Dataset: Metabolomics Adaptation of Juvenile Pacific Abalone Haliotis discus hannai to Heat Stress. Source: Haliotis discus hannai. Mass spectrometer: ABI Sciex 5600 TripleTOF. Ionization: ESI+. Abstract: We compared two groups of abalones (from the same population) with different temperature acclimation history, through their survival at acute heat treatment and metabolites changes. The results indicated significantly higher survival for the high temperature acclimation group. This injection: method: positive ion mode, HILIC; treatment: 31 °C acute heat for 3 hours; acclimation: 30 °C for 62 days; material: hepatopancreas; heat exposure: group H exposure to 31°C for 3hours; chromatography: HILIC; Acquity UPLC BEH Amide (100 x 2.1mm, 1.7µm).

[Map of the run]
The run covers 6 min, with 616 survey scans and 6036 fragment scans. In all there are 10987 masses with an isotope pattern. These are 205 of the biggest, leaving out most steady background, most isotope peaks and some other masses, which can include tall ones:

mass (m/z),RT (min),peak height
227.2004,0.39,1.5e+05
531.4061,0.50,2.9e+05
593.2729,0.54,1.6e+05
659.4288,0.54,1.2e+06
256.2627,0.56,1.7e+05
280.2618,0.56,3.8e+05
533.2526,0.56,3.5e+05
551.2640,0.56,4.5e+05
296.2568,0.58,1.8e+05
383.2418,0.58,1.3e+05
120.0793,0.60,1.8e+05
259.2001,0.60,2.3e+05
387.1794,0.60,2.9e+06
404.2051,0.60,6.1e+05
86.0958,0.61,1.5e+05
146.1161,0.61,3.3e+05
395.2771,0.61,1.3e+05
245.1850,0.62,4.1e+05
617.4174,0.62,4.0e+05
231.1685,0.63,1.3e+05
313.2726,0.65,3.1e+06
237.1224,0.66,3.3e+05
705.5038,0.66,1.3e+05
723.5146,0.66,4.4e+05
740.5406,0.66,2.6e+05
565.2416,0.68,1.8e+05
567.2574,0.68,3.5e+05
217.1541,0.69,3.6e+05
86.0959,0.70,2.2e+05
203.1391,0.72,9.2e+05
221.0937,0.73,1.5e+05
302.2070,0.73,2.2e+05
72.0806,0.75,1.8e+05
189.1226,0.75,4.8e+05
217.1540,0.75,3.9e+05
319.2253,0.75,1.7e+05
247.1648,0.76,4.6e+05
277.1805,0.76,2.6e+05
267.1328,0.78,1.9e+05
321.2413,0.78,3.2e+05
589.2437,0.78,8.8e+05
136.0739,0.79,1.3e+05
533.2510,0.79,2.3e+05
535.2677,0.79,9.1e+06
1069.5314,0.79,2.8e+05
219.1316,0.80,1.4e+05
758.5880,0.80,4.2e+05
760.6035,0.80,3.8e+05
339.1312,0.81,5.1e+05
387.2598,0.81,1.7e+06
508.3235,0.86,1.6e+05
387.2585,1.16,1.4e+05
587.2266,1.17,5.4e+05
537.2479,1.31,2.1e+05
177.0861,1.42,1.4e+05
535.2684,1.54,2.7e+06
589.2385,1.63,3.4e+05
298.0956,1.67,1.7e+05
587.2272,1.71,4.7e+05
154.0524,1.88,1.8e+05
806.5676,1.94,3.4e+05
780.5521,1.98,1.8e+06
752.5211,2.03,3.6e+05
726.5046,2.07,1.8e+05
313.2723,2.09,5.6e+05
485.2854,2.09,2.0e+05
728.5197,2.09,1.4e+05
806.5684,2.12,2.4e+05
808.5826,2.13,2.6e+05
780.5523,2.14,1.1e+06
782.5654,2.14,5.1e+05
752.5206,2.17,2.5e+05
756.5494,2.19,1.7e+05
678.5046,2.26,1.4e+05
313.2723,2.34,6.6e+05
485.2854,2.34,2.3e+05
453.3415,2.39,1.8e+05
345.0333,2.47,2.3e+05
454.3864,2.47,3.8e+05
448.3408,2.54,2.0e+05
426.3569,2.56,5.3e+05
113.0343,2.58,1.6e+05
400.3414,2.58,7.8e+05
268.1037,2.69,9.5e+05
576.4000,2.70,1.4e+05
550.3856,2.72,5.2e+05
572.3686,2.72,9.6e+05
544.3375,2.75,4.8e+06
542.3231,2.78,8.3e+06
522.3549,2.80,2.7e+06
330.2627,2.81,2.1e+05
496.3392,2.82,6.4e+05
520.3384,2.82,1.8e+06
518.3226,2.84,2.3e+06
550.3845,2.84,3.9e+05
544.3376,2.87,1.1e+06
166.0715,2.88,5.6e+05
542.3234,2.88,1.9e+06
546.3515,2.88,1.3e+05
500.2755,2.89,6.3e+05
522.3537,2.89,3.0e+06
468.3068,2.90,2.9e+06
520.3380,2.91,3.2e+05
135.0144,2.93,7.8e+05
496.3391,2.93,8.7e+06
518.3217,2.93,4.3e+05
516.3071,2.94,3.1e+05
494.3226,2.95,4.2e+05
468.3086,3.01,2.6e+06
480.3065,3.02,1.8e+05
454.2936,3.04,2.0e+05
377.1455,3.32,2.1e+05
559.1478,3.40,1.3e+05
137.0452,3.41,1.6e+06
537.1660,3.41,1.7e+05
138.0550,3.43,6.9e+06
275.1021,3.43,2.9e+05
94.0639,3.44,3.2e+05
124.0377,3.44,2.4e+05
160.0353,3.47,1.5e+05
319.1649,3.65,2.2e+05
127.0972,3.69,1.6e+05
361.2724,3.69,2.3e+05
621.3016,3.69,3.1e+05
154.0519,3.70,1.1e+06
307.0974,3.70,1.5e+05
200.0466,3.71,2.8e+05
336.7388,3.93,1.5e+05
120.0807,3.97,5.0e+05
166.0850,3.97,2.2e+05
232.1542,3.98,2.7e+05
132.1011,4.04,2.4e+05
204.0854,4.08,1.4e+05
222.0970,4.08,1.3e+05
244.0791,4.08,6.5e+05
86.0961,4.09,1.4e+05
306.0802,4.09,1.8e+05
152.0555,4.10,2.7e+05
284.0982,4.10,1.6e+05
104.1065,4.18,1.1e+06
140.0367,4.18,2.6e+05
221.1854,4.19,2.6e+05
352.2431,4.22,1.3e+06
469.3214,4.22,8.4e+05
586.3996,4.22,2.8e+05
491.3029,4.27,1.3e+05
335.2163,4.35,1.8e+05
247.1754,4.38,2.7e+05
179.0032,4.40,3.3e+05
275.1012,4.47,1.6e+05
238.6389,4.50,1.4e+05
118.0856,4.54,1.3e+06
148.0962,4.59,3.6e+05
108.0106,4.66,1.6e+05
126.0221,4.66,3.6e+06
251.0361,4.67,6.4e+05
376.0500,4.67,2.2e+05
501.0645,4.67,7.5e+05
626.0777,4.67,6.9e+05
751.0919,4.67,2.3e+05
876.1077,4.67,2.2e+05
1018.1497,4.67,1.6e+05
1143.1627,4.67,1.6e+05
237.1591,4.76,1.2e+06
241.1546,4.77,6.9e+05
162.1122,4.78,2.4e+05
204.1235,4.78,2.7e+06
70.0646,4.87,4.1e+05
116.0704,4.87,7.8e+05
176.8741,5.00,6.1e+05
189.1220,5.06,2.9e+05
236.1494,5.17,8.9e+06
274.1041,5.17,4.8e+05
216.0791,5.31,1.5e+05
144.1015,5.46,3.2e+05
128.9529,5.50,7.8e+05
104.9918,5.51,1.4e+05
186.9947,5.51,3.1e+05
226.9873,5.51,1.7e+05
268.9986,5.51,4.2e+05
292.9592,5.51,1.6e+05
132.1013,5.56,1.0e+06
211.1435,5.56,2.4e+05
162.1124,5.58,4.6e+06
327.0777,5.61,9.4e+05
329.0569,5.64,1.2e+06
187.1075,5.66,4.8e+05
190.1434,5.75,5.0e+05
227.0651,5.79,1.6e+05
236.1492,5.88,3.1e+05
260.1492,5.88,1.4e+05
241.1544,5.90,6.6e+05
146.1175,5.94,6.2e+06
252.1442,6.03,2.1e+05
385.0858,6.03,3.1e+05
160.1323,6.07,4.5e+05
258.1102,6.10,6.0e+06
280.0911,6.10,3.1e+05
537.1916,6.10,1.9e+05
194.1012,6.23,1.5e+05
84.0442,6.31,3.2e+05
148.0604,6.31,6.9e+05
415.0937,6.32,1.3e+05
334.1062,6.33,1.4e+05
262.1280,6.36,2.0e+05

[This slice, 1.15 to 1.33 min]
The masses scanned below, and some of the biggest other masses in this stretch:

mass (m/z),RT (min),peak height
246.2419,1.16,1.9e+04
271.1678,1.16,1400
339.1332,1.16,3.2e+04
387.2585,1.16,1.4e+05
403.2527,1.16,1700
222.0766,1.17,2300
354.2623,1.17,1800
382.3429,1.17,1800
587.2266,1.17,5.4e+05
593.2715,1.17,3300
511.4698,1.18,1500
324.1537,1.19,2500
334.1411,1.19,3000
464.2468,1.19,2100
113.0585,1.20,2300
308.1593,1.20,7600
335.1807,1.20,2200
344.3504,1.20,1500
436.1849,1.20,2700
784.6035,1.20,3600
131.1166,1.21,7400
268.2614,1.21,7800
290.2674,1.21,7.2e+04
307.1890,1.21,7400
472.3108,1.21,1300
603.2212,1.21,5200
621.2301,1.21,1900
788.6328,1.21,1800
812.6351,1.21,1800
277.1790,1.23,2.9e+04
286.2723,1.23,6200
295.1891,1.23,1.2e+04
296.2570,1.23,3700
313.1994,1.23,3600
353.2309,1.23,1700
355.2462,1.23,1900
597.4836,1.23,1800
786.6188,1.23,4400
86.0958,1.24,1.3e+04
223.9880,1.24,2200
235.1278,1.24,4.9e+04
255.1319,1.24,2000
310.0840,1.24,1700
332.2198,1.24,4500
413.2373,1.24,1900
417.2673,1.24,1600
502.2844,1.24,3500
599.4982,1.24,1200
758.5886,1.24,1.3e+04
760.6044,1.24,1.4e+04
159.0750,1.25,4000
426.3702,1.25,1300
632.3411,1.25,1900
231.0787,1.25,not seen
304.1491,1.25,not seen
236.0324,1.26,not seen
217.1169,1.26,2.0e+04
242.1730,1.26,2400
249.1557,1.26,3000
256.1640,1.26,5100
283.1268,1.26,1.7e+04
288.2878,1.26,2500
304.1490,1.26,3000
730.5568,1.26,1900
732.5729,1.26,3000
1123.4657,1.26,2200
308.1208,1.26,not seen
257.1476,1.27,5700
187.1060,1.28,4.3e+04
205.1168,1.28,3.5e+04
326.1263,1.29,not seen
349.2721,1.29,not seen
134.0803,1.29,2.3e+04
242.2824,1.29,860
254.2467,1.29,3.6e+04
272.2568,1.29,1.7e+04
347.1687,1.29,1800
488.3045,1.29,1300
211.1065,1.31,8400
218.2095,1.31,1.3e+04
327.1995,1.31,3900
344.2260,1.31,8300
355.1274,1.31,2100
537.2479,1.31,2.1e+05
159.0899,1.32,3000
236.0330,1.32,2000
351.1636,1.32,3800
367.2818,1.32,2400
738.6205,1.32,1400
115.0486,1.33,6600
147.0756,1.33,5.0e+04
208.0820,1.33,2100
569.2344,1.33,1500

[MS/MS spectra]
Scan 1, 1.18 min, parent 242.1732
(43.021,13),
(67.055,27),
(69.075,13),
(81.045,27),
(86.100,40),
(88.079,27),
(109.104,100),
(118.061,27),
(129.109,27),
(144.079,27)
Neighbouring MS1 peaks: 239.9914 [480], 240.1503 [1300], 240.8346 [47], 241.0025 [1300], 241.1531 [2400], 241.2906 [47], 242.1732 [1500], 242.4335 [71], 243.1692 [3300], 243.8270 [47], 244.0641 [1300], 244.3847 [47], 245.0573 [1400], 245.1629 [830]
Formula: undetermined. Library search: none.

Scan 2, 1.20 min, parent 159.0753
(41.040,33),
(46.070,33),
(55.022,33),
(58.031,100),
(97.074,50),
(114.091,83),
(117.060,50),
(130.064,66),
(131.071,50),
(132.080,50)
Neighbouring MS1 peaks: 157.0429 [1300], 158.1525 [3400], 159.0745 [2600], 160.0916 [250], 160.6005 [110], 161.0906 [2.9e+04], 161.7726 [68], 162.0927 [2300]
Formula: undetermined. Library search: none.

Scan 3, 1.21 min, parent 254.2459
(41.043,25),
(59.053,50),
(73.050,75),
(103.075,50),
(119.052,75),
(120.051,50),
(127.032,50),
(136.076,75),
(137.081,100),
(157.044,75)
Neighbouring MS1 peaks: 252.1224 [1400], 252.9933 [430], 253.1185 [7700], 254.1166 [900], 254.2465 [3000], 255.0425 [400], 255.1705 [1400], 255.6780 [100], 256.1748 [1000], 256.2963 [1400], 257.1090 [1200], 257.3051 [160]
Best ion formula, uncertain: C16H32NO+. A better scan would help confirm this. Some main peaks are unassigned, so the spectrum may be mixed.

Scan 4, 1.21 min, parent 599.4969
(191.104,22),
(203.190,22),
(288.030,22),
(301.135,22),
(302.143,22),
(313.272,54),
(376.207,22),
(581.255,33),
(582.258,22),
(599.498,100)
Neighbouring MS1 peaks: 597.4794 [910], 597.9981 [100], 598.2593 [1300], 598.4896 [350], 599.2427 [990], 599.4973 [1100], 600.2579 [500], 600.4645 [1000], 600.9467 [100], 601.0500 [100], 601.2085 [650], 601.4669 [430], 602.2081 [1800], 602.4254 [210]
Formula: undetermined. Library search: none.

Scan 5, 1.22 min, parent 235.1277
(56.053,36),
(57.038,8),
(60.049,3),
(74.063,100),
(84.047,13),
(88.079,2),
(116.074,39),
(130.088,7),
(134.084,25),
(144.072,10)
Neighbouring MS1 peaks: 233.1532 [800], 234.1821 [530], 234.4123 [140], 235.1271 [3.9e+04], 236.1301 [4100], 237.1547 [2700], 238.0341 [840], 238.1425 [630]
Best ion formula, uncertain: C9H19N2O5+. This spectrum alone may not be enough to confirm it. Some main peaks are unassigned, so the spectrum may be mixed.

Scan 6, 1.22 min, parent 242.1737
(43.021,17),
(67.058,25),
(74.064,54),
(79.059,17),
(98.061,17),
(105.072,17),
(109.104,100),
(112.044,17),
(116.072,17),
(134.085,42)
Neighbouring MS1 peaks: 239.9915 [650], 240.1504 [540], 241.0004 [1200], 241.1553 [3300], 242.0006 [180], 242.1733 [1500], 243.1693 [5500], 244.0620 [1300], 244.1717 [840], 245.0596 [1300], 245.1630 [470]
Formula: undetermined. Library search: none.

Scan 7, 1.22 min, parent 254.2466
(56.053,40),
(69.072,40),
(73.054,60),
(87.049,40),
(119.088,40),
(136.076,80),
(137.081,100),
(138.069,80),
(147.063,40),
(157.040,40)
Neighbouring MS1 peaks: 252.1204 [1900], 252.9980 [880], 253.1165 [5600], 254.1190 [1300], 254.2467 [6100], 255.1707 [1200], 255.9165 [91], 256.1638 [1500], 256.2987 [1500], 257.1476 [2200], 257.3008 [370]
Best ion formula, uncertain: C16H32NO+. A better scan would help confirm this. Some main peaks are unassigned, so the spectrum may be mixed.

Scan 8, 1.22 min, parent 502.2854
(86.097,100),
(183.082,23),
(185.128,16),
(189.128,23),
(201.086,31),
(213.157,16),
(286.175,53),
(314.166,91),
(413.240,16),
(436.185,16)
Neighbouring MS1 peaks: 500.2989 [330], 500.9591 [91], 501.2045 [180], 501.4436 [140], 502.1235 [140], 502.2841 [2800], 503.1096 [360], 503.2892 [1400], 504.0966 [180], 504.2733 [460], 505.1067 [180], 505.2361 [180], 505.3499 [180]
Small ions: 86.097 C5H12N+. Formula: undetermined. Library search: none.

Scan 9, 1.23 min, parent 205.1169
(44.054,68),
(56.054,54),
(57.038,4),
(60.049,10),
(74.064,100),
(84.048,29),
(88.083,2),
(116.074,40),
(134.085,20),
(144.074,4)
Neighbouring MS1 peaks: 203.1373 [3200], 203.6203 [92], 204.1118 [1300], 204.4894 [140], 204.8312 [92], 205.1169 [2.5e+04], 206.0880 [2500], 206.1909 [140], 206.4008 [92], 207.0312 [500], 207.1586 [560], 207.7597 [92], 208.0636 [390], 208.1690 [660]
Best ion formula, uncertain: C8H17N2O4+. This spectrum alone may not be enough to confirm it. Some main peaks are unassigned, so the spectrum may be mixed.

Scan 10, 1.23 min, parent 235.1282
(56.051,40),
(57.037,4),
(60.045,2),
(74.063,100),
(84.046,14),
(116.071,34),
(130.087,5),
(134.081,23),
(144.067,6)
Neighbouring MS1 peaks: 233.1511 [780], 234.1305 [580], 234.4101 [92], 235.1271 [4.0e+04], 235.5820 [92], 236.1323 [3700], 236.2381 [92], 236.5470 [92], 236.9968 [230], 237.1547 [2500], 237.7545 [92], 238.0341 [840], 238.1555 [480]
Ion C9H19N2O5+, likely [M+H]+ of C9H18N2O5; structure open.

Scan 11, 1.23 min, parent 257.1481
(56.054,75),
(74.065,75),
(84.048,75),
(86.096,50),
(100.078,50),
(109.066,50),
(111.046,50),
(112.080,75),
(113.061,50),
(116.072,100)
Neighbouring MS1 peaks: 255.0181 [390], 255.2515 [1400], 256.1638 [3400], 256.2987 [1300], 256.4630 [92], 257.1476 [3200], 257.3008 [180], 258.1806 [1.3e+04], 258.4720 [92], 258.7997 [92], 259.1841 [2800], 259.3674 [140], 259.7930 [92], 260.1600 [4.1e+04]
Ion formula C12H21N2O4+; adduct and structure open. This ion alone may not settle the call. Some main peaks are unassigned, so the spectrum may be mixed.

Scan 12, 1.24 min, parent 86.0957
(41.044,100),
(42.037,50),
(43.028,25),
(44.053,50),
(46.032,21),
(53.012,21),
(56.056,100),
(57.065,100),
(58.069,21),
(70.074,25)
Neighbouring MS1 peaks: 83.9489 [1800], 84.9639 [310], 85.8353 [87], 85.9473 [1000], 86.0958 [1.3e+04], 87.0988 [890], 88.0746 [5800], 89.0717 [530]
Best ion formula, uncertain: C5H12N+. Some main peaks are unassigned, so the spectrum may be mixed.

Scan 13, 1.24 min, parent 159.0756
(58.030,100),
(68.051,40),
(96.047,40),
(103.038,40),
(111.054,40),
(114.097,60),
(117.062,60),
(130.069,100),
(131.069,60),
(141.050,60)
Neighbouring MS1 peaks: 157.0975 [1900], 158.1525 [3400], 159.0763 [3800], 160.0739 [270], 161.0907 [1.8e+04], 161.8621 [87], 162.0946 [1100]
Best ion formula, uncertain: C6H11N2O3+. This spectrum alone may not be enough to confirm it. Some main peaks are unassigned, so the spectrum may be mixed.

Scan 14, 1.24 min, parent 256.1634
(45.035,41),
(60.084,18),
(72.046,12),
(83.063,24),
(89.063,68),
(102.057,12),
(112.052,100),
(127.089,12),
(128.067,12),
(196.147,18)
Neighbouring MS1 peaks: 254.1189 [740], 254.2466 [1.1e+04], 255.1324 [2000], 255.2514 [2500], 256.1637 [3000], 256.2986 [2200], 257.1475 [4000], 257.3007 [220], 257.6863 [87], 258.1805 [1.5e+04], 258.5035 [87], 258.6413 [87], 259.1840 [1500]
Best ion formula, uncertain: C12H22N3O3+. This ion alone may not settle the call.

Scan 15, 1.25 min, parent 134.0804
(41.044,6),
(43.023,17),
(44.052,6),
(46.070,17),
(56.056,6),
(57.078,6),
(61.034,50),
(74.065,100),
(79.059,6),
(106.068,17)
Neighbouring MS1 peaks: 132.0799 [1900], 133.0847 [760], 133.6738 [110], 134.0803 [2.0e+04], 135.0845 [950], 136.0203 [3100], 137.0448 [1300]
Ion formula C5H12NO3+; adduct and structure open. May be an in-source fragment. Some main peaks are unassigned, so the spectrum may be mixed.

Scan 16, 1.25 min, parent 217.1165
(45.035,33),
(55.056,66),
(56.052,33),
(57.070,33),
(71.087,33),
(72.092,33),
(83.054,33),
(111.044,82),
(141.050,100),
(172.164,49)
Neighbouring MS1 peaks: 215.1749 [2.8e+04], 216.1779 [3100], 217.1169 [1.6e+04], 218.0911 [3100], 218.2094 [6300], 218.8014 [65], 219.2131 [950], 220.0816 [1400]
Small ions: 57.070 C4H9+. Formula: undetermined. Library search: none.

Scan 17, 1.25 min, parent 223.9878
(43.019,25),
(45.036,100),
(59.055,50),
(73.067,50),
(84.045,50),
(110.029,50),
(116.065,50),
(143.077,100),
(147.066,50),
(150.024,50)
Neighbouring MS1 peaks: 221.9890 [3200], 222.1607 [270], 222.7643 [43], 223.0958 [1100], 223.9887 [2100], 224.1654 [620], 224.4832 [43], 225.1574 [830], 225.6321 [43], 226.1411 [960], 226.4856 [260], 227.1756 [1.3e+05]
Small ions: 84.045 C4H6NO+, 43.019 C2H3O+. Formula: undetermined. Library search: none.

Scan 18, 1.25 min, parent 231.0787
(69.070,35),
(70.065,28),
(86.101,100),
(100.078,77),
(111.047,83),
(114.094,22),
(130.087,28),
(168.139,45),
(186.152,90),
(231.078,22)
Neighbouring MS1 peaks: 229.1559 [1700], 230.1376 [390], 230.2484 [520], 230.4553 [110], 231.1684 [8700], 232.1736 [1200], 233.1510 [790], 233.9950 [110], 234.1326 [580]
Small ions: 70.065 C4H8N+, 69.070 C5H9+. Formula: undetermined. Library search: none.

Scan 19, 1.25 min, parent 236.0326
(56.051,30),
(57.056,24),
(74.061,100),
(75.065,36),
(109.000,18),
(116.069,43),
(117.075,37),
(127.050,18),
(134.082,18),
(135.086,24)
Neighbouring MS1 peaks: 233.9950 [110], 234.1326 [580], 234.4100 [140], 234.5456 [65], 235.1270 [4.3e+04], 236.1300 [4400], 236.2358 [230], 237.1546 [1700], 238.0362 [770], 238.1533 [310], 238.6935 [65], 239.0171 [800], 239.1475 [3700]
Small ions: 74.061 C3H8NO+, 56.051 C3H6N+. Formula: undetermined. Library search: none.

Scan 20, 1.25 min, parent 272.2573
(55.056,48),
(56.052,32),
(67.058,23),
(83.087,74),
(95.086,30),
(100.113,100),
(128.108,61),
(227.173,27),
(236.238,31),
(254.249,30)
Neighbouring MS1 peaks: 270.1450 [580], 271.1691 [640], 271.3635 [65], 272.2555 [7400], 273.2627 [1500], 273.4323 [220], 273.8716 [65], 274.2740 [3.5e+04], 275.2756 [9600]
Ion C16H34NO2+, likely [M+H]+ of C16H33NO2; structure open. Confidence 0.88.
Annotated peaks: 83.087: C6H11+; 95.086: C7H11+; 100.113: C6H14N+; 128.108: C7H14NO+; 236.238: C16H30N+; 254.249: C16H32NO+

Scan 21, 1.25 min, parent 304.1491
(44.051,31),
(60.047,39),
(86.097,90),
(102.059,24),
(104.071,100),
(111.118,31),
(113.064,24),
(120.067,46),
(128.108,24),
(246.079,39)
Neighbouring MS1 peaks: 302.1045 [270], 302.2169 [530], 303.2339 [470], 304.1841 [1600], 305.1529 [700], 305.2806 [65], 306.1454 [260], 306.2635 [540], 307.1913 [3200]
Small ions: 120.067 C4H10NO3+, 111.118 C8H15+, 104.071 C4H10NO2+, 86.097 C5H12N+, 44.051 C2H6N+. Tentative formulas, best first: C12H22N3O6+ 0.13. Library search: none.

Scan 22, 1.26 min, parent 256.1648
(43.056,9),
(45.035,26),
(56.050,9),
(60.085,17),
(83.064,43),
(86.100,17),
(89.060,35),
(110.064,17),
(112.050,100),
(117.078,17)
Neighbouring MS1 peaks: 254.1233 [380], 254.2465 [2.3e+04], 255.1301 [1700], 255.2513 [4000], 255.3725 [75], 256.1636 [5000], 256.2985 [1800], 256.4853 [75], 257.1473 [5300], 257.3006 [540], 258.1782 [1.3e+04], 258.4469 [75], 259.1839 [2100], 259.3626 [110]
Ion formula C12H22N3O3+; adduct and structure open. This ion alone may not settle the call. Confidence 0.98.
Annotated peaks: 43.056: C3H7+; 45.035: C2H5O+; 56.050: C3H6N+; 112.050: C4H6N3O+

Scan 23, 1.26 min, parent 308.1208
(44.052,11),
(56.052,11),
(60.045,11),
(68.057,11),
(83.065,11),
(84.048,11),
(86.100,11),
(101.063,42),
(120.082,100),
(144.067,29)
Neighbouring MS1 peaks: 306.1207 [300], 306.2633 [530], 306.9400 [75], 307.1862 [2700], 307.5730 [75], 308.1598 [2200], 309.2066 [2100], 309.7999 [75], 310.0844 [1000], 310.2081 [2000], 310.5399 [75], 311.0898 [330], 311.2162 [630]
Small ions: 144.067 C6H10NO3+, 120.082 C8H10N+, 60.045 C2H6NO+. Tentative formulas, best first: C15H19FN3OS+ 0.46. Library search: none.

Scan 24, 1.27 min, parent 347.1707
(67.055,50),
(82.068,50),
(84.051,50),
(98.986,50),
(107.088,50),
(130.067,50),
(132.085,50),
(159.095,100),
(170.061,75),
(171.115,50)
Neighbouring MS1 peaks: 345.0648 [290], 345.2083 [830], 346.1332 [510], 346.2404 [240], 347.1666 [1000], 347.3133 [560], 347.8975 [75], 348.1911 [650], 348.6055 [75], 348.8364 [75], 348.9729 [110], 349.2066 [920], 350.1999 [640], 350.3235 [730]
Small ions: 107.088 C8H11+, 67.055 C5H7+. Formula: undetermined. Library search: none.

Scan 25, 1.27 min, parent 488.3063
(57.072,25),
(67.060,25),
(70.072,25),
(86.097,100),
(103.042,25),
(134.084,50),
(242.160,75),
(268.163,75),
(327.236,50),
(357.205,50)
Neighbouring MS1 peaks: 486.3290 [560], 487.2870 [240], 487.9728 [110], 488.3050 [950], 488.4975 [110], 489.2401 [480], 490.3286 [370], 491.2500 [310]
Small ions: 86.097 C5H12N+. Formula: undetermined. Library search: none.

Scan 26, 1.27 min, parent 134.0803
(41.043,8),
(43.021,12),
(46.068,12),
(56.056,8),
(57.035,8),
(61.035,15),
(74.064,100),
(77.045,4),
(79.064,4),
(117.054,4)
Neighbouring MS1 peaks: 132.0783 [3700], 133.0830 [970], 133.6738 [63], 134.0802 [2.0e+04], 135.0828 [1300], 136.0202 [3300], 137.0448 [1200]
Best ion formula, uncertain: C5H12NO3+. Some main peaks are unassigned, so the spectrum may be mixed.

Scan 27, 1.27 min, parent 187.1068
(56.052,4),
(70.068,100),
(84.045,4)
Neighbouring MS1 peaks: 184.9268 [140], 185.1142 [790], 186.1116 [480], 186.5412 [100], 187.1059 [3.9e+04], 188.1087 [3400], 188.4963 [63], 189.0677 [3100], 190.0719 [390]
Best ion formula, uncertain: C8H15N2O3+. This spectrum alone may not be enough to confirm it. Some main peaks are unassigned, so the spectrum may be mixed.

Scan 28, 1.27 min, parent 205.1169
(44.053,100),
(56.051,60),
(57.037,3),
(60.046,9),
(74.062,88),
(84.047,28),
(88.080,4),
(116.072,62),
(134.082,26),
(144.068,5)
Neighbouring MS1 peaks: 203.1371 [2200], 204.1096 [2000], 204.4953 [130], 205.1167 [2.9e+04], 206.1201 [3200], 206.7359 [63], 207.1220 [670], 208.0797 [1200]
Formula: undetermined. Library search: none.

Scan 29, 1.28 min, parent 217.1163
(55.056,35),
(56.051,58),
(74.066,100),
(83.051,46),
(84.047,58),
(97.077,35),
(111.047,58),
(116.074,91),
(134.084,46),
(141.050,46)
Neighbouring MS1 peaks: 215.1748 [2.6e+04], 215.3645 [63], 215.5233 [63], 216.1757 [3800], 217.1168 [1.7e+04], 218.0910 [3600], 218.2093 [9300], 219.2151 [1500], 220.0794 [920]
Best ion formula, uncertain: C9H17N2O4+. This ion alone may not settle the call. Some main peaks are unassigned, so the spectrum may be mixed.

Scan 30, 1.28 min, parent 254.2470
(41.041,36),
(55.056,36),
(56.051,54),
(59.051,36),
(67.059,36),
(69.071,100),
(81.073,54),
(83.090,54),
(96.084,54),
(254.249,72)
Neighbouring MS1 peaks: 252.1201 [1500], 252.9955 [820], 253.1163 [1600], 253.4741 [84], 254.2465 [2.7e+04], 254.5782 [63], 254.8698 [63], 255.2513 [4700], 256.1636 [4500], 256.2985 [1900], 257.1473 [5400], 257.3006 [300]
Best ion formula, uncertain: C16H32NO+. Some main peaks are unassigned, so the spectrum may be mixed.

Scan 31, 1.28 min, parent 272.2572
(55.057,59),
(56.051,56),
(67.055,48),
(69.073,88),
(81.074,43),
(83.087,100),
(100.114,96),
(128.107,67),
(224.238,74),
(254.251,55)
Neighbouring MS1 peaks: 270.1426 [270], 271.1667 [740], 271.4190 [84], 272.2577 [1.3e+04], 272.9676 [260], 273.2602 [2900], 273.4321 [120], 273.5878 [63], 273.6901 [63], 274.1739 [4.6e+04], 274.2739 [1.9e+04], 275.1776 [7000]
Ion C16H34NO2+, likely [M+H]+ of C16H33NO2; structure open. Confidence 0.88.
Annotated peaks: 56.051: C3H6N+; 67.055: C5H7+; 83.087: C6H11+; 100.114: C6H14N+; 128.107: C7H14NO+; 224.238: C15H30N+; 254.251: C16H32NO+

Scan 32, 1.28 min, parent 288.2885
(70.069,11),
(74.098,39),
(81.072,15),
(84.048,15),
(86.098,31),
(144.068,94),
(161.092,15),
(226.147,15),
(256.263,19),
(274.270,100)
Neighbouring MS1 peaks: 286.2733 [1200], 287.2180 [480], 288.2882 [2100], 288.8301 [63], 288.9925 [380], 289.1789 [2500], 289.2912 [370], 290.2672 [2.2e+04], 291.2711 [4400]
Best ion formula, uncertain: C17H38NO2+. Some main peaks are unassigned, so the spectrum may be mixed.

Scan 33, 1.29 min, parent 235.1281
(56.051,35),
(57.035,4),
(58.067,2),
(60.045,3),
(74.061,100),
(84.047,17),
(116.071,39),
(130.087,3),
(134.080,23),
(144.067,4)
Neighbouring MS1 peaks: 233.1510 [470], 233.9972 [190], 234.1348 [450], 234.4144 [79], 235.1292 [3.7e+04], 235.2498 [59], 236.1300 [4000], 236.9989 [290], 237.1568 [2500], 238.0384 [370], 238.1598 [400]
Ion C9H19N2O5+, likely [M+H]+ of C9H18N2O5; structure open. Confidence 0.99. Class: Carboxylic acids and derivatives.
Annotated peaks: 56.051: C3H6N+; 57.035: C3H5O+; 74.061: C3H8NO+; 116.071: C5H10NO2+; 144.067: C6H10NO3+
Structure candidates for C9H18N2O5 [M+H]+, most likely first: 13% COC(=O)C(NC(=O)C(N)C(C)O)C(C)O (in silico); 87% not listed

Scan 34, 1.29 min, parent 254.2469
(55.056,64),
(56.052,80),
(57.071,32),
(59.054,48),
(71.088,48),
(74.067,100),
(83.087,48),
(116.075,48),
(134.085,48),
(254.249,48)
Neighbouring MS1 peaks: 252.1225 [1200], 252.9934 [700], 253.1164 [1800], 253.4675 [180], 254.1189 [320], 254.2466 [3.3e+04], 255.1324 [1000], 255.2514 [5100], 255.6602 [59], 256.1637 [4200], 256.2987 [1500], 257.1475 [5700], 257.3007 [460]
Best ion formula, uncertain: C16H32NO+. Some main peaks are unassigned, so the spectrum may be mixed.

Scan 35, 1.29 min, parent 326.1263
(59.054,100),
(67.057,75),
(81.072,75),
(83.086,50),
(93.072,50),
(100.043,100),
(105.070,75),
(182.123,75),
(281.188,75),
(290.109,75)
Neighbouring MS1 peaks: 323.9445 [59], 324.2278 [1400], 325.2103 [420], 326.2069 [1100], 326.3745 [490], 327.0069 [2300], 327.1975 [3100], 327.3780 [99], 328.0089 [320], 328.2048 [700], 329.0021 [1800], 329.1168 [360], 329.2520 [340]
Neutral losses: 2 H2O to 290.109. Small ions: 93.072 C7H9+, 83.086 C6H11+, 81.072 C6H9+. Formula: undetermined. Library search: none.

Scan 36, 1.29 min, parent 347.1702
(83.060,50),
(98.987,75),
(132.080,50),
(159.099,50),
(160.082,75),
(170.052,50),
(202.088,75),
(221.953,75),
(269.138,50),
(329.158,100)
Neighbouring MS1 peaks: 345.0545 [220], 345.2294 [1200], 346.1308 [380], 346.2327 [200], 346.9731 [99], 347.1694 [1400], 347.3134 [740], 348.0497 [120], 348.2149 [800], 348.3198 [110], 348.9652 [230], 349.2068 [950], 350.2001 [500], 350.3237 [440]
Formula: undetermined. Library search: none.

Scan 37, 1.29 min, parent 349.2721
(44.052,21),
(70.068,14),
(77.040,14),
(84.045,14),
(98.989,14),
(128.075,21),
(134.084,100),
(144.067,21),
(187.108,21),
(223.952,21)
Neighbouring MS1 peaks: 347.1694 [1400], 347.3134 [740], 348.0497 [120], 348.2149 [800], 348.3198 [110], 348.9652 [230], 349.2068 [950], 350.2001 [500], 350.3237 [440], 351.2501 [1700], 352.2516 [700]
Small ions: 144.067 C6H10NO3+, 84.045 C4H6NO+. Formula: undetermined. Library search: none.

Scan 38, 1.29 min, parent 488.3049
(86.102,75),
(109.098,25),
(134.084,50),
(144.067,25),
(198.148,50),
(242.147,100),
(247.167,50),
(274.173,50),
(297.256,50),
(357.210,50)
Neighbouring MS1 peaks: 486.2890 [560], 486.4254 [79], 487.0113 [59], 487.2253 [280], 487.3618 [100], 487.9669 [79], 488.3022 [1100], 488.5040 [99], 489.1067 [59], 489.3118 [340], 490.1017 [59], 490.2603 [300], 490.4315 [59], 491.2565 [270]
Small ions: 144.067 C6H10NO3+. Formula: undetermined. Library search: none.

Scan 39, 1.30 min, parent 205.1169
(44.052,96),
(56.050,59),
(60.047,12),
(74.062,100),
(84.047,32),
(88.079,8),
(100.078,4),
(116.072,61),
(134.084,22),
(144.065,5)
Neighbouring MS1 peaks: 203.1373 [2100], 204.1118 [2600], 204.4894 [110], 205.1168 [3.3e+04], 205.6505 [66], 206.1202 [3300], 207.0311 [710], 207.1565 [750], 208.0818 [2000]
Formula: undetermined. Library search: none.

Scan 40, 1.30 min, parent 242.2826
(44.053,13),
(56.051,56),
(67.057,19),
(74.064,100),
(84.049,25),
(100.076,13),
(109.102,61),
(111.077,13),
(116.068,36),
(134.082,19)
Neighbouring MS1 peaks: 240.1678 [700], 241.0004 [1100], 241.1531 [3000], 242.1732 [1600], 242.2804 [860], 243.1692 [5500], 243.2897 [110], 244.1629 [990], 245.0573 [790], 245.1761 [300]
Formula: undetermined. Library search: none. The spectrum may be mixed.

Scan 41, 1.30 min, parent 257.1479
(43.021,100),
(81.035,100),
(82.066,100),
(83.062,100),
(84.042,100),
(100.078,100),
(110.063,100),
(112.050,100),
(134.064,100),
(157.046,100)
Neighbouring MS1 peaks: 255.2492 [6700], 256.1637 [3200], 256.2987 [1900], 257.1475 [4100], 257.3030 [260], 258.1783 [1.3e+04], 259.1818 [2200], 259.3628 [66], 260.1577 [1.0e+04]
Ion formula C12H21N2O4+; adduct and structure open. This ion alone may not settle the call. Some main peaks are unassigned, so the spectrum may be mixed.

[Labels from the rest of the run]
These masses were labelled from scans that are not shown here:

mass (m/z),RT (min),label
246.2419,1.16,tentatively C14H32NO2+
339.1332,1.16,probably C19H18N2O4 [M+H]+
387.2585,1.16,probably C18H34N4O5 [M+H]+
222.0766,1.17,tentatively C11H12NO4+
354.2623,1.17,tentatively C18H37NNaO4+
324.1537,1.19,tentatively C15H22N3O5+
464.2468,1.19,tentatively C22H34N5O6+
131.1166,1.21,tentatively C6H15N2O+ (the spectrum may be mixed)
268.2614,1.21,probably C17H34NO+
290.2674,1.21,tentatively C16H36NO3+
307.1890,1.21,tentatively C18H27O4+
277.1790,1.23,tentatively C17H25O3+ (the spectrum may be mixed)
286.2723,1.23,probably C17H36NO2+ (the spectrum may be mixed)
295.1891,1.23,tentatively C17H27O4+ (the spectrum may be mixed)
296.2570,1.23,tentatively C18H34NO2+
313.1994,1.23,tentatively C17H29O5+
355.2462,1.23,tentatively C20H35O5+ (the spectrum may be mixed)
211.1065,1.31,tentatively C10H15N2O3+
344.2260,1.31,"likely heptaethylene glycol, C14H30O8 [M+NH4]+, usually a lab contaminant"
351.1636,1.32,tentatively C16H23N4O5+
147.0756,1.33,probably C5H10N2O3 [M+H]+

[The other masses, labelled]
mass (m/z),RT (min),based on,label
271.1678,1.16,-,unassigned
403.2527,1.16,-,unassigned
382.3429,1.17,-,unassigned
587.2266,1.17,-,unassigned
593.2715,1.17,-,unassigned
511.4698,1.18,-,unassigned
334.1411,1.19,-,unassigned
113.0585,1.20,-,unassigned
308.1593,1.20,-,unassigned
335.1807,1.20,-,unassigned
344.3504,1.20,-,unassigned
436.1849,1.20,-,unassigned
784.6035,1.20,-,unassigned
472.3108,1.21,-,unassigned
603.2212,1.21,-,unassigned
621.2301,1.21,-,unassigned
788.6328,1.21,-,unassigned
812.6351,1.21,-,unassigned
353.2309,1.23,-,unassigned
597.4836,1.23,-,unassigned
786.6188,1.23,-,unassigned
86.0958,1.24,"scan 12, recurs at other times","tentatively C5H12N+ (the spectrum may be mixed) (perhaps background, or a peak's tail)"
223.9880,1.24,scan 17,unassigned
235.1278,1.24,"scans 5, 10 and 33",probably C9H18N2O5 [M+H]+
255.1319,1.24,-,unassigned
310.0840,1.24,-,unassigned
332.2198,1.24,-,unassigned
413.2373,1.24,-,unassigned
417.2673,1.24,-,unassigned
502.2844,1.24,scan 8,unassigned
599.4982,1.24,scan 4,unassigned
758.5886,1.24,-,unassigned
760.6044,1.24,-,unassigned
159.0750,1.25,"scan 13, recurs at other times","tentatively C6H11N2O3+ (the spectrum may be mixed) (perhaps background, or a peak's tail)"
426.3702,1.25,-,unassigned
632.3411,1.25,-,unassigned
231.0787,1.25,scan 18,unassigned
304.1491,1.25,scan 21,unassigned
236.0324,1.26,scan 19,unassigned
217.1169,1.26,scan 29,tentatively C9H17N2O4+ (the spectrum may be mixed)
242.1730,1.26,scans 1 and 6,unassigned
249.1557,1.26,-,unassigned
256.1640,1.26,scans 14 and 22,tentatively C12H22N3O3+
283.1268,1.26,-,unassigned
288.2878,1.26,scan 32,tentatively C17H38NO2+ (the spectrum may be mixed)
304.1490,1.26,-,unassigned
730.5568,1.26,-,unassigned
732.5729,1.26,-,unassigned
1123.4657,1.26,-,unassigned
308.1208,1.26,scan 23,unassigned
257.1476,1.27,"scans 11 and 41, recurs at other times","probably C12H21N2O4+ (the spectrum may be mixed) (perhaps background, or a peak's tail)"
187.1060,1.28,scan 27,tentatively C8H15N2O3+ (the spectrum may be mixed)
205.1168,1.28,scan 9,tentatively C8H17N2O4+ (the spectrum may be mixed)
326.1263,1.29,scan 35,unassigned
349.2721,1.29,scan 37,unassigned
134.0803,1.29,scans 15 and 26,probably C5H12NO3+ (the spectrum may be mixed)
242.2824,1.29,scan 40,unassigned
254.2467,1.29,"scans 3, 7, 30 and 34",tentatively C16H32NO+ (the spectrum may be mixed)
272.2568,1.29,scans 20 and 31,probably C16H33NO2 [M+H]+
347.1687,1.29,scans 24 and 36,unassigned
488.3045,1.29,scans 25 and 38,unassigned
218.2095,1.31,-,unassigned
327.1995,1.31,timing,"probably [M+H]+ of the molecule that gives 344.2260 (likely heptaethylene glycol), usually a lab contaminant"
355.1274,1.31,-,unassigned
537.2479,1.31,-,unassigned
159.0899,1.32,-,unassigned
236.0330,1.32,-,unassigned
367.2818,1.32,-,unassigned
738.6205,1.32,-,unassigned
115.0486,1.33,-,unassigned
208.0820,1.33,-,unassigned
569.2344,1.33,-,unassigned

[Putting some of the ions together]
- At 1.31 min, 2 masses probably come from one molecule, likely heptaethylene glycol (C14H30O8), usually a lab contaminant: 344.2260 [M+NH4]+ and 327.1995 [M+H]+.